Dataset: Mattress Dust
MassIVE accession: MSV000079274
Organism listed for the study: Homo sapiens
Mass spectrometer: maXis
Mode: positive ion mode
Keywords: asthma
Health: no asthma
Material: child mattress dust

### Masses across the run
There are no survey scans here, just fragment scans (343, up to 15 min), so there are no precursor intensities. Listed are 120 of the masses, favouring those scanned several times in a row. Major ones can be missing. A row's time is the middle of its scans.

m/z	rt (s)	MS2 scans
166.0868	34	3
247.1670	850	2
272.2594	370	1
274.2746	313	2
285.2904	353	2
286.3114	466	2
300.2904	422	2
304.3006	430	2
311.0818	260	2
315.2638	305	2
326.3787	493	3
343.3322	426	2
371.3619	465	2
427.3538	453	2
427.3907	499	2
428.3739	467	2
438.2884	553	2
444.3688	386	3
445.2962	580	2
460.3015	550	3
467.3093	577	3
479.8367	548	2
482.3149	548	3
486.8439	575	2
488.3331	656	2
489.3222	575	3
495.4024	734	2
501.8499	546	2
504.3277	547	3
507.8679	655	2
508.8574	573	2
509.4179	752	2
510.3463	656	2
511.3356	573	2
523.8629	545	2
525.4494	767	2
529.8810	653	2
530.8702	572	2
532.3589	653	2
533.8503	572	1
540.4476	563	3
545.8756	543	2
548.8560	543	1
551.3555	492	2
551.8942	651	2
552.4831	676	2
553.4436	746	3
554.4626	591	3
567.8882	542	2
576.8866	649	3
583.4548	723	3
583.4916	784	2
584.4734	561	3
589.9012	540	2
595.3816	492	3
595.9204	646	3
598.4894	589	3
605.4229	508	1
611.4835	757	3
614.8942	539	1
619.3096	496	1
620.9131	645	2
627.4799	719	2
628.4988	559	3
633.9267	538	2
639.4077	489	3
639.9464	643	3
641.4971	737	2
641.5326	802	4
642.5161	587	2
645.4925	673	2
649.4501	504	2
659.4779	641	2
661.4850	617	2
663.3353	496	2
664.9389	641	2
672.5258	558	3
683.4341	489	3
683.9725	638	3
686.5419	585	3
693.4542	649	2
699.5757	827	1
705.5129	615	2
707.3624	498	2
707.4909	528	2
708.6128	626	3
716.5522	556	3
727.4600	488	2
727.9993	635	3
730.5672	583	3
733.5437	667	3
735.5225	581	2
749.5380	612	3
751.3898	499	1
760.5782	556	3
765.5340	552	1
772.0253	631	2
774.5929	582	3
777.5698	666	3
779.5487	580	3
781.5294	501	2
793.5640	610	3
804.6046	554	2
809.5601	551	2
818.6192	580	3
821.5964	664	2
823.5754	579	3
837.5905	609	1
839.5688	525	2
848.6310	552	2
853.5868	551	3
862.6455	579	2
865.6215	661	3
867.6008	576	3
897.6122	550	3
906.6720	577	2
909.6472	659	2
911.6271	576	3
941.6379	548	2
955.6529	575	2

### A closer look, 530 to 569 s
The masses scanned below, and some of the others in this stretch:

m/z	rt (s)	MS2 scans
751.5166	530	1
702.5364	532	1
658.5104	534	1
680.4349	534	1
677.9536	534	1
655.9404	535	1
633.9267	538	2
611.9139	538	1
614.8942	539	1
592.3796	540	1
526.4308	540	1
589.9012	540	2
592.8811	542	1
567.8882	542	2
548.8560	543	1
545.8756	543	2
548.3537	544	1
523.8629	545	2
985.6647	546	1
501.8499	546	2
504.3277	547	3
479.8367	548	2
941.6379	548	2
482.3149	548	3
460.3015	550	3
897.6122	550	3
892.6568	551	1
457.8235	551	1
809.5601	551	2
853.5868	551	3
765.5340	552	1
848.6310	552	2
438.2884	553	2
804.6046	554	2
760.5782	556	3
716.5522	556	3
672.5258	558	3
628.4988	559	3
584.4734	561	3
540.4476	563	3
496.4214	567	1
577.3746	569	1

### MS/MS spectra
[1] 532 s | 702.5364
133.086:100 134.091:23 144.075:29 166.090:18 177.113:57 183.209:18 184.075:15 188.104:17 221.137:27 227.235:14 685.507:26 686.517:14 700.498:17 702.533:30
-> Neutral losses: NH3 to 685.507. Assigned ions: 685.507 C35H73O12+, 183.209 C13H27+. Best ion formula, uncertain: C35H76NO12+.
Chance of each structure for C35H72O12 [M+NH4]+:
0.30 CCCCCCCCCCCCCOCCOCCOCCOCCOCCOCCOCCOCCOCCOCCOCCO
0.04 CC(C)CCCCCCCCCCOCCOCCOCCOCCOCCOCCOCCOCCOCCOCCOCCO
0.66 not listed

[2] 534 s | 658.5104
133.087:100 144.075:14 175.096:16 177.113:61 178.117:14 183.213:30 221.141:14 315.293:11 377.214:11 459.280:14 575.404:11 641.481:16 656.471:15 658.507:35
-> Neutral losses: NH3 to 641.481. Fragments: 641.481 C33H69O11+, 459.280 C20H43O11+, 183.213 C13H27+, 175.096 C8H15O4+. Tentatively C13-Alcohol-10-ethoxylate, CCCCCCCCCCCCCOCCOCCOCCOCCOCCOCCOCCOCCOCCOCCO or a related isomer (C33H68O11, [M+NH4]+).
Chance of each structure for C33H68O11 [M+NH4]+:
0.41 C13-Alcohol-10-ethoxylate, CCCCCCCCCCCCCOCCOCCOCCOCCOCCOCCOCCOCCOCCOCCO
0.04 CC(C)CCCCCCCCCCOCCOCCOCCOCCOCCOCCOCCOCCOCCOCCO
0.55 not listed

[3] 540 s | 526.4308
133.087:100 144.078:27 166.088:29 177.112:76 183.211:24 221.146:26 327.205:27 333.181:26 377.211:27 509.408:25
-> Neutral losses: NH3 to 509.408. The ion is C27H60NO8+. A better scan would help confirm this.

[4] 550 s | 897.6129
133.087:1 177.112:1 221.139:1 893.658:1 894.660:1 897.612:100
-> Likely formula C44H90O16 ([M+Na]+, ion C44H90NaO16+). Another ion of the same compound would help confirm this.

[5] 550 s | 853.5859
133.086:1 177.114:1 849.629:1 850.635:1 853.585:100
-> Likely formula C42H86O15 ([M+Na]+, ion C42H86NaO15+). Another ion of the same compound would help confirm this.

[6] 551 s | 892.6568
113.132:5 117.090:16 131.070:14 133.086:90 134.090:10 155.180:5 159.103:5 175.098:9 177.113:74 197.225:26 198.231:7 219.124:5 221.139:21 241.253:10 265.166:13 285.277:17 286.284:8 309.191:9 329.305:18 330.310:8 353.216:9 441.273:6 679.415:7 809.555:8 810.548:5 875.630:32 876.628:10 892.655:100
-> Elutes with scan 4, and the two masses fit one molecule, C44H90O16, as [M+Na]+ there and [M+NH4]+ here. That would make the ion C44H94NO16+.

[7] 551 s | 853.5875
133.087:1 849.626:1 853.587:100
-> Likely formula C42H86O15 ([M+Na]+, ion C42H86NaO15+). Another ion of the same compound would help confirm this.

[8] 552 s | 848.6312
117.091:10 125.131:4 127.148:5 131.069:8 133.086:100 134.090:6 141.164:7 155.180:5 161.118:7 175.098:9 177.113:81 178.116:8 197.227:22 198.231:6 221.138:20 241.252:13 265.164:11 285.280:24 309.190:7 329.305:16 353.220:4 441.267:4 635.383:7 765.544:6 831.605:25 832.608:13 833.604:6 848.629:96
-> Appears at about the same time as scan 5, and together they fit one molecule, C42H86O15, as [M+Na]+ there and [M+NH4]+ here. Neutral losses: NH3 to 831.605. Tentatively CCCCCCCCCCCCCCOCCOCCOCCOCCOCCOCCOCCOCCOCCOCCOCCOCCOCCOCCO or a related isomer (C42H86O15, [M+NH4]+).
Chance of each structure for C42H86O15 [M+NH4]+:
0.36 CCCCCCCCCCCCCCOCCOCCOCCOCCOCCOCCOCCOCCOCCOCCOCCOCCOCCOCCO
0.64 not listed

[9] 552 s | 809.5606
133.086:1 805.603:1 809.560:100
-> Likely formula C40H82O14 ([M+Na]+, ion C40H82NaO14+). Another ion of the same compound would help confirm this.

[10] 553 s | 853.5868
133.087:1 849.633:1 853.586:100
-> Elutes with scan 8, and together they fit one molecule, C42H86O15, as [M+NH4]+ there and [M+Na]+ here. The ion is then C42H86NaO15+.

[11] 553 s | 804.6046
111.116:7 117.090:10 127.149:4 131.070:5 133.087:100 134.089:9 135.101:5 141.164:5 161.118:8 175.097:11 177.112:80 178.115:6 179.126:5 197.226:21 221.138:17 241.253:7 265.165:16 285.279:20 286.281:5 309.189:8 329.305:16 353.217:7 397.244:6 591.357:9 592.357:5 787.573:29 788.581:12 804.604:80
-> Comes out with scan 9, and the two masses fit one molecule, C40H82O14, as [M+Na]+ there and [M+NH4]+ here. Neutral losses: NH3 to 787.573. Tentatively CCCCCCCCCCCCCCOCCOCCOCCOCCOCCOCCOCCOCCOCCOCCOCCOCCOCCO or a related isomer (C40H82O14, [M+NH4]+).
Chance of each structure for C40H82O14 [M+NH4]+:
0.26 CCCCCCCCCCCCCCOCCOCCOCCOCCOCCOCCOCCOCCOCCOCCOCCOCCOCCO
0.74 not listed

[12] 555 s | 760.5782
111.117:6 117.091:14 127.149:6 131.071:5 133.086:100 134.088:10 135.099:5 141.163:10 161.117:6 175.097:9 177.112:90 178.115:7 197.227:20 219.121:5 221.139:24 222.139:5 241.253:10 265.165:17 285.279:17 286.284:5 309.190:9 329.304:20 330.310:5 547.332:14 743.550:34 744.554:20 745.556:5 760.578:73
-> Assigned ions: 744.554 C37H78NO13+, 743.550 C38H79O13+, 329.304 C20H41O3+, 285.279 C18H37O2+, 265.165 C12H25O6+, 197.227 C14H29+. The ion is C38H82NO13+. Likely class: Organooxygen compounds.

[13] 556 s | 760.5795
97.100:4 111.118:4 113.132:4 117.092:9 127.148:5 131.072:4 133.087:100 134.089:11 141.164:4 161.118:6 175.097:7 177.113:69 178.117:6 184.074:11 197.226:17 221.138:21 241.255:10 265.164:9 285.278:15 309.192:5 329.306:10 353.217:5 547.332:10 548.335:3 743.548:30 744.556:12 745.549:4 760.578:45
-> Neutral losses: NH3 to 743.548. Tentatively CCCCCCCCCCCCCCOCCOCCOCCOCCOCCOCCOCCOCCOCCOCCOCCOCCO or a related isomer (C38H78O13, [M+NH4]+).
Chance of each structure for C38H78O13 [M+NH4]+:
0.38 CCCCCCCCCCCCCCOCCOCCOCCOCCOCCOCCOCCOCCOCCOCCOCCOCCO
0.62 not listed

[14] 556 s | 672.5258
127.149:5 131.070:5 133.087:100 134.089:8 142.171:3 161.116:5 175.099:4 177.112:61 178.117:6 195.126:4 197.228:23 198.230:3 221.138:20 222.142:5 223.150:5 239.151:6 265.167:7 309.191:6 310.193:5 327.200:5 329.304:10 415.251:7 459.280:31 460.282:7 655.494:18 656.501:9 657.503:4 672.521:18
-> Likely formula C34H70O11 ([M+NH4]+, ion C34H74NO11+).
Chance of each structure for C34H70O11 [M+NH4]+:
0.44 CCCCCCCCCCCCCCOCCOCCOCCOCCOCCOCCOCCOCCOCCOCCO
0.56 not listed

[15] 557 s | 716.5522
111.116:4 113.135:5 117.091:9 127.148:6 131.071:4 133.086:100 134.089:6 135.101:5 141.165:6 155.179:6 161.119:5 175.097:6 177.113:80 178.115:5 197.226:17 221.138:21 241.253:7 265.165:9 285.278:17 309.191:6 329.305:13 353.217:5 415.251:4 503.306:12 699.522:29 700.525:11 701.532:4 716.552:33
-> Neutral losses: NH3 to 699.522. Likely formula C36H74O12 ([M+NH4]+, ion C36H78NO12+).
Chance of each structure for C36H74O12 [M+NH4]+:
0.43 CCCCCCCCCCCCCCOCCOCCOCCOCCOCCOCCOCCOCCOCCOCCOCCO
0.57 not listed

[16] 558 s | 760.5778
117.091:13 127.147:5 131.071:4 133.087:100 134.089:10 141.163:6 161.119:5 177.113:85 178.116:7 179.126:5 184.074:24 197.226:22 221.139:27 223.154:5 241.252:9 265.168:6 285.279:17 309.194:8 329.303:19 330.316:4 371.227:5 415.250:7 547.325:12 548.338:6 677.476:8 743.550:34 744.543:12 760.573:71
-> The ion is C38H82NO13+. Likely class: Organooxygen compounds.

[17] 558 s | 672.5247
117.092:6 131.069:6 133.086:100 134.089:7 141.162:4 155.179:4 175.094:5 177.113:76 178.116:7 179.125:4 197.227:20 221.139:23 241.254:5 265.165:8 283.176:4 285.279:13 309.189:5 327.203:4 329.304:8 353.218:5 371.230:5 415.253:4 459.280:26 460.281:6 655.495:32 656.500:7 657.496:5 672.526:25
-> Likely formula C34H70O11 ([M+NH4]+, ion C34H74NO11+). Likely class: Organooxygen compounds.
Chance of each structure for C34H70O11 [M+NH4]+:
0.44 CCCCCCCCCCCCCCOCCOCCOCCOCCOCCOCCOCCOCCOCCOCCO
0.56 not listed

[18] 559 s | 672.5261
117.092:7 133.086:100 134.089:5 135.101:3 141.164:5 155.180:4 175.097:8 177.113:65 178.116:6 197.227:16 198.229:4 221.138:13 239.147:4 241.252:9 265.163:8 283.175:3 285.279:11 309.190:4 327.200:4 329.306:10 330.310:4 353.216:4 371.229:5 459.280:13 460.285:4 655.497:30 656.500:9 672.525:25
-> Neutral losses: NH3 to 655.497. Fragments: 655.497 C34H71O11+, 459.280 C20H43O11+, 285.279 C18H37O2+, 197.227 C14H29+. Tentatively CCCCCCCCCCCCCCOCCOCCOCCOCCOCCOCCOCCOCCOCCOCCO or a related isomer (C34H70O11, [M+NH4]+).

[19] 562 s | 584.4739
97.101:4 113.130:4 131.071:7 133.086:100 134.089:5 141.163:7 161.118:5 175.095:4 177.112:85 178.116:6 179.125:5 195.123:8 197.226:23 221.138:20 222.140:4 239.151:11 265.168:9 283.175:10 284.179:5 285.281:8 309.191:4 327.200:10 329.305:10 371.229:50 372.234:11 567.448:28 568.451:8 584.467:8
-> Neutral losses: NH3 to 567.448. Fragments: 567.448 C30H63O9+, 371.229 C16H35O9+, 327.200 C14H31O8+, 283.175 C12H27O7+, 239.151 C10H23O6+, 197.226 C14H29+. Tentatively CCCCCCCCCCCCCCOCCOCCOCCOCCOCCOCCOCCOCCO or a related isomer (C30H62O9, [M+NH4]+).

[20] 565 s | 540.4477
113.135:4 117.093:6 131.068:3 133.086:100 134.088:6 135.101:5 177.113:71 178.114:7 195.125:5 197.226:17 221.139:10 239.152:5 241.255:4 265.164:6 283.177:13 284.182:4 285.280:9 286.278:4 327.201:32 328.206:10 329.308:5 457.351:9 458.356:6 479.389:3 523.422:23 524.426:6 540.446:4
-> Neutral losses: NH3 to 523.422. Likely formula C28H58O8 ([M+NH4]+, ion C28H62NO8+). Likely class: Organooxygen compounds. A better scan would help confirm this.
Chance of each structure for C28H58O8 [M+NH4]+:
0.36 CCCCCCCCCCCCCCOCCOCCOCCOCCOCCOCCOCCO
0.64 not listed

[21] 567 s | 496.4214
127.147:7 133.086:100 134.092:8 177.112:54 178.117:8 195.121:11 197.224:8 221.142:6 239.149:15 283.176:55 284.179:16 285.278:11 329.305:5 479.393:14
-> Neutral losses: NH3 to 479.393. Likely formula C26H54O7 ([M+NH4]+, ion C26H58NO7+). A better scan would help confirm this.
Chance of each structure for C26H54O7 [M+NH4]+:
0.35 3,6,9,12,15,18-Hexaoxadotriacontan-1-ol, CCCCCCCCCCCCCCOCCOCCOCCOCCOCCOCCO
0.06 CCCCCCCCCCCCC(C)OCCOCCOCCOCCOCCOCCO (in silico)
0.59 not listed

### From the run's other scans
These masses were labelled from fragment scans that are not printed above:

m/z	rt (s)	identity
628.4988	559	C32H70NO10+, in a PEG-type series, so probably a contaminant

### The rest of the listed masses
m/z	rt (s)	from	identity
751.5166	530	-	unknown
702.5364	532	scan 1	tentatively C35H76NO12+
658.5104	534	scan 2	tentatively C13-Alcohol-10-ethoxylate or an isomer, C33H68O11 [M+NH4]+, usually a lab contaminant
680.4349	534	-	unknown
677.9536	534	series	likely an ethoxylated polymer, one of a series with steps of C2H4O
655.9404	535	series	likely an ethoxylated polymer, one of a series with steps of C2H4O
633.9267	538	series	likely an ethoxylated polymer, one of a series with steps of C2H4O
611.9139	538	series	likely an ethoxylated polymer, one of a series with steps of C2H4O
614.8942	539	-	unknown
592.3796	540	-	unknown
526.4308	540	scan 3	probably C27H60NO8+
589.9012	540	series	likely an ethoxylated polymer, one of a series with steps of C2H4O
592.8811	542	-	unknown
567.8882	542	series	likely an ethoxylated polymer, one of a series with steps of C2H4O
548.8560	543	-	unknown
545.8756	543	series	likely an ethoxylated polymer, one of a series with steps of C2H4O
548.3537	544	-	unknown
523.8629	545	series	likely an ethoxylated polymer, one of a series with steps of C2H4O
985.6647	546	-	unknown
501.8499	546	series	likely an ethoxylated polymer, one of a series with steps of C2H4O
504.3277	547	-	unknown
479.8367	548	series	likely an ethoxylated polymer, one of a series with steps of C2H4O
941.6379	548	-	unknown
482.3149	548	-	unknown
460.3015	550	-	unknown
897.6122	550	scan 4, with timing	probably [M+Na]+ of the molecule that gives 892.6568 (C44H90O16), in a PEG-type series, so probably a contaminant
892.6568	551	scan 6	probably C44H90O16 [M+NH4]+, in a PEG-type series, so probably a contaminant
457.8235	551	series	likely an ethoxylated polymer, one of a series with steps of C2H4O
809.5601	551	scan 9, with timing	probably [M+Na]+ of the molecule that gives 804.6046 (C40H82O14), usually a lab contaminant
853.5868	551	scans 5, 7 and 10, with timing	probably [M+Na]+ of the molecule that gives 848.6310 (C42H86O15), usually a lab contaminant
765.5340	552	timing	probably [M+Na]+ of the molecule that gives 760.5782 (C38H78O13), usually a lab contaminant
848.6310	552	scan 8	tentatively CCCCCCCCCCCCCCOCCOCCOCCOCCOCCOCCOCCOCCOCCOCCOCCOCCOCCOCCO or an isomer, C42H86O15 [M+NH4]+, usually a lab contaminant
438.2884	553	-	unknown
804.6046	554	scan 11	tentatively CCCCCCCCCCCCCCOCCOCCOCCOCCOCCOCCOCCOCCOCCOCCOCCOCCOCCO or an isomer, C40H82O14 [M+NH4]+, usually a lab contaminant
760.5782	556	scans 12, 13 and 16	tentatively CCCCCCCCCCCCCCOCCOCCOCCOCCOCCOCCOCCOCCOCCOCCOCCOCCO or an isomer, C38H78O13 [M+NH4]+, usually a lab contaminant
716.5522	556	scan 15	probably C36H74O12 [M+NH4]+, in a PEG-type series, so probably a contaminant
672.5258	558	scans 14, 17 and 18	tentatively CCCCCCCCCCCCCCOCCOCCOCCOCCOCCOCCOCCOCCOCCOCCO or an isomer, C34H70O11 [M+NH4]+, usually a lab contaminant
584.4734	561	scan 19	tentatively CCCCCCCCCCCCCCOCCOCCOCCOCCOCCOCCOCCOCCO or an isomer, C30H62O9 [M+NH4]+, usually a lab contaminant
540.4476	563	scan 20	probably C28H58O8 [M+NH4]+, in a PEG-type series, so probably a contaminant
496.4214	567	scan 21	probably C26H54O7 [M+NH4]+, in a PEG-type series, so probably a contaminant
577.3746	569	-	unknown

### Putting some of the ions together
- At 551 s, 2 masses probably come from one molecule, C44H90O16, in a PEG-type series, so probably a contaminant: 892.6568 [M+NH4]+ and 897.6122 [M+Na]+.
- At 552 s, 2 masses probably come from one molecule, tentatively CCCCCCCCCCCCCCOCCOCCOCCOCCOCCOCCOCCOCCOCCOCCOCCOCCOCCOCCO or an isomer (C42H86O15), usually a lab contaminant: 848.6310 [M+NH4]+ and 853.5868 [M+Na]+.
- At 554 s, 2 masses probably come from one molecule, tentatively CCCCCCCCCCCCCCOCCOCCOCCOCCOCCOCCOCCOCCOCCOCCOCCOCCOCCO or an isomer (C40H82O14), usually a lab contaminant: 804.6046 [M+NH4]+ and 809.5601 [M+Na]+.
- At 556 s, 2 masses probably come from one molecule, tentatively CCCCCCCCCCCCCCOCCOCCOCCOCCOCCOCCOCCOCCOCCOCCOCCOCCO or an isomer (C38H78O13), usually a lab contaminant: 760.5782 [M+NH4]+ and 765.5340 [M+Na]+.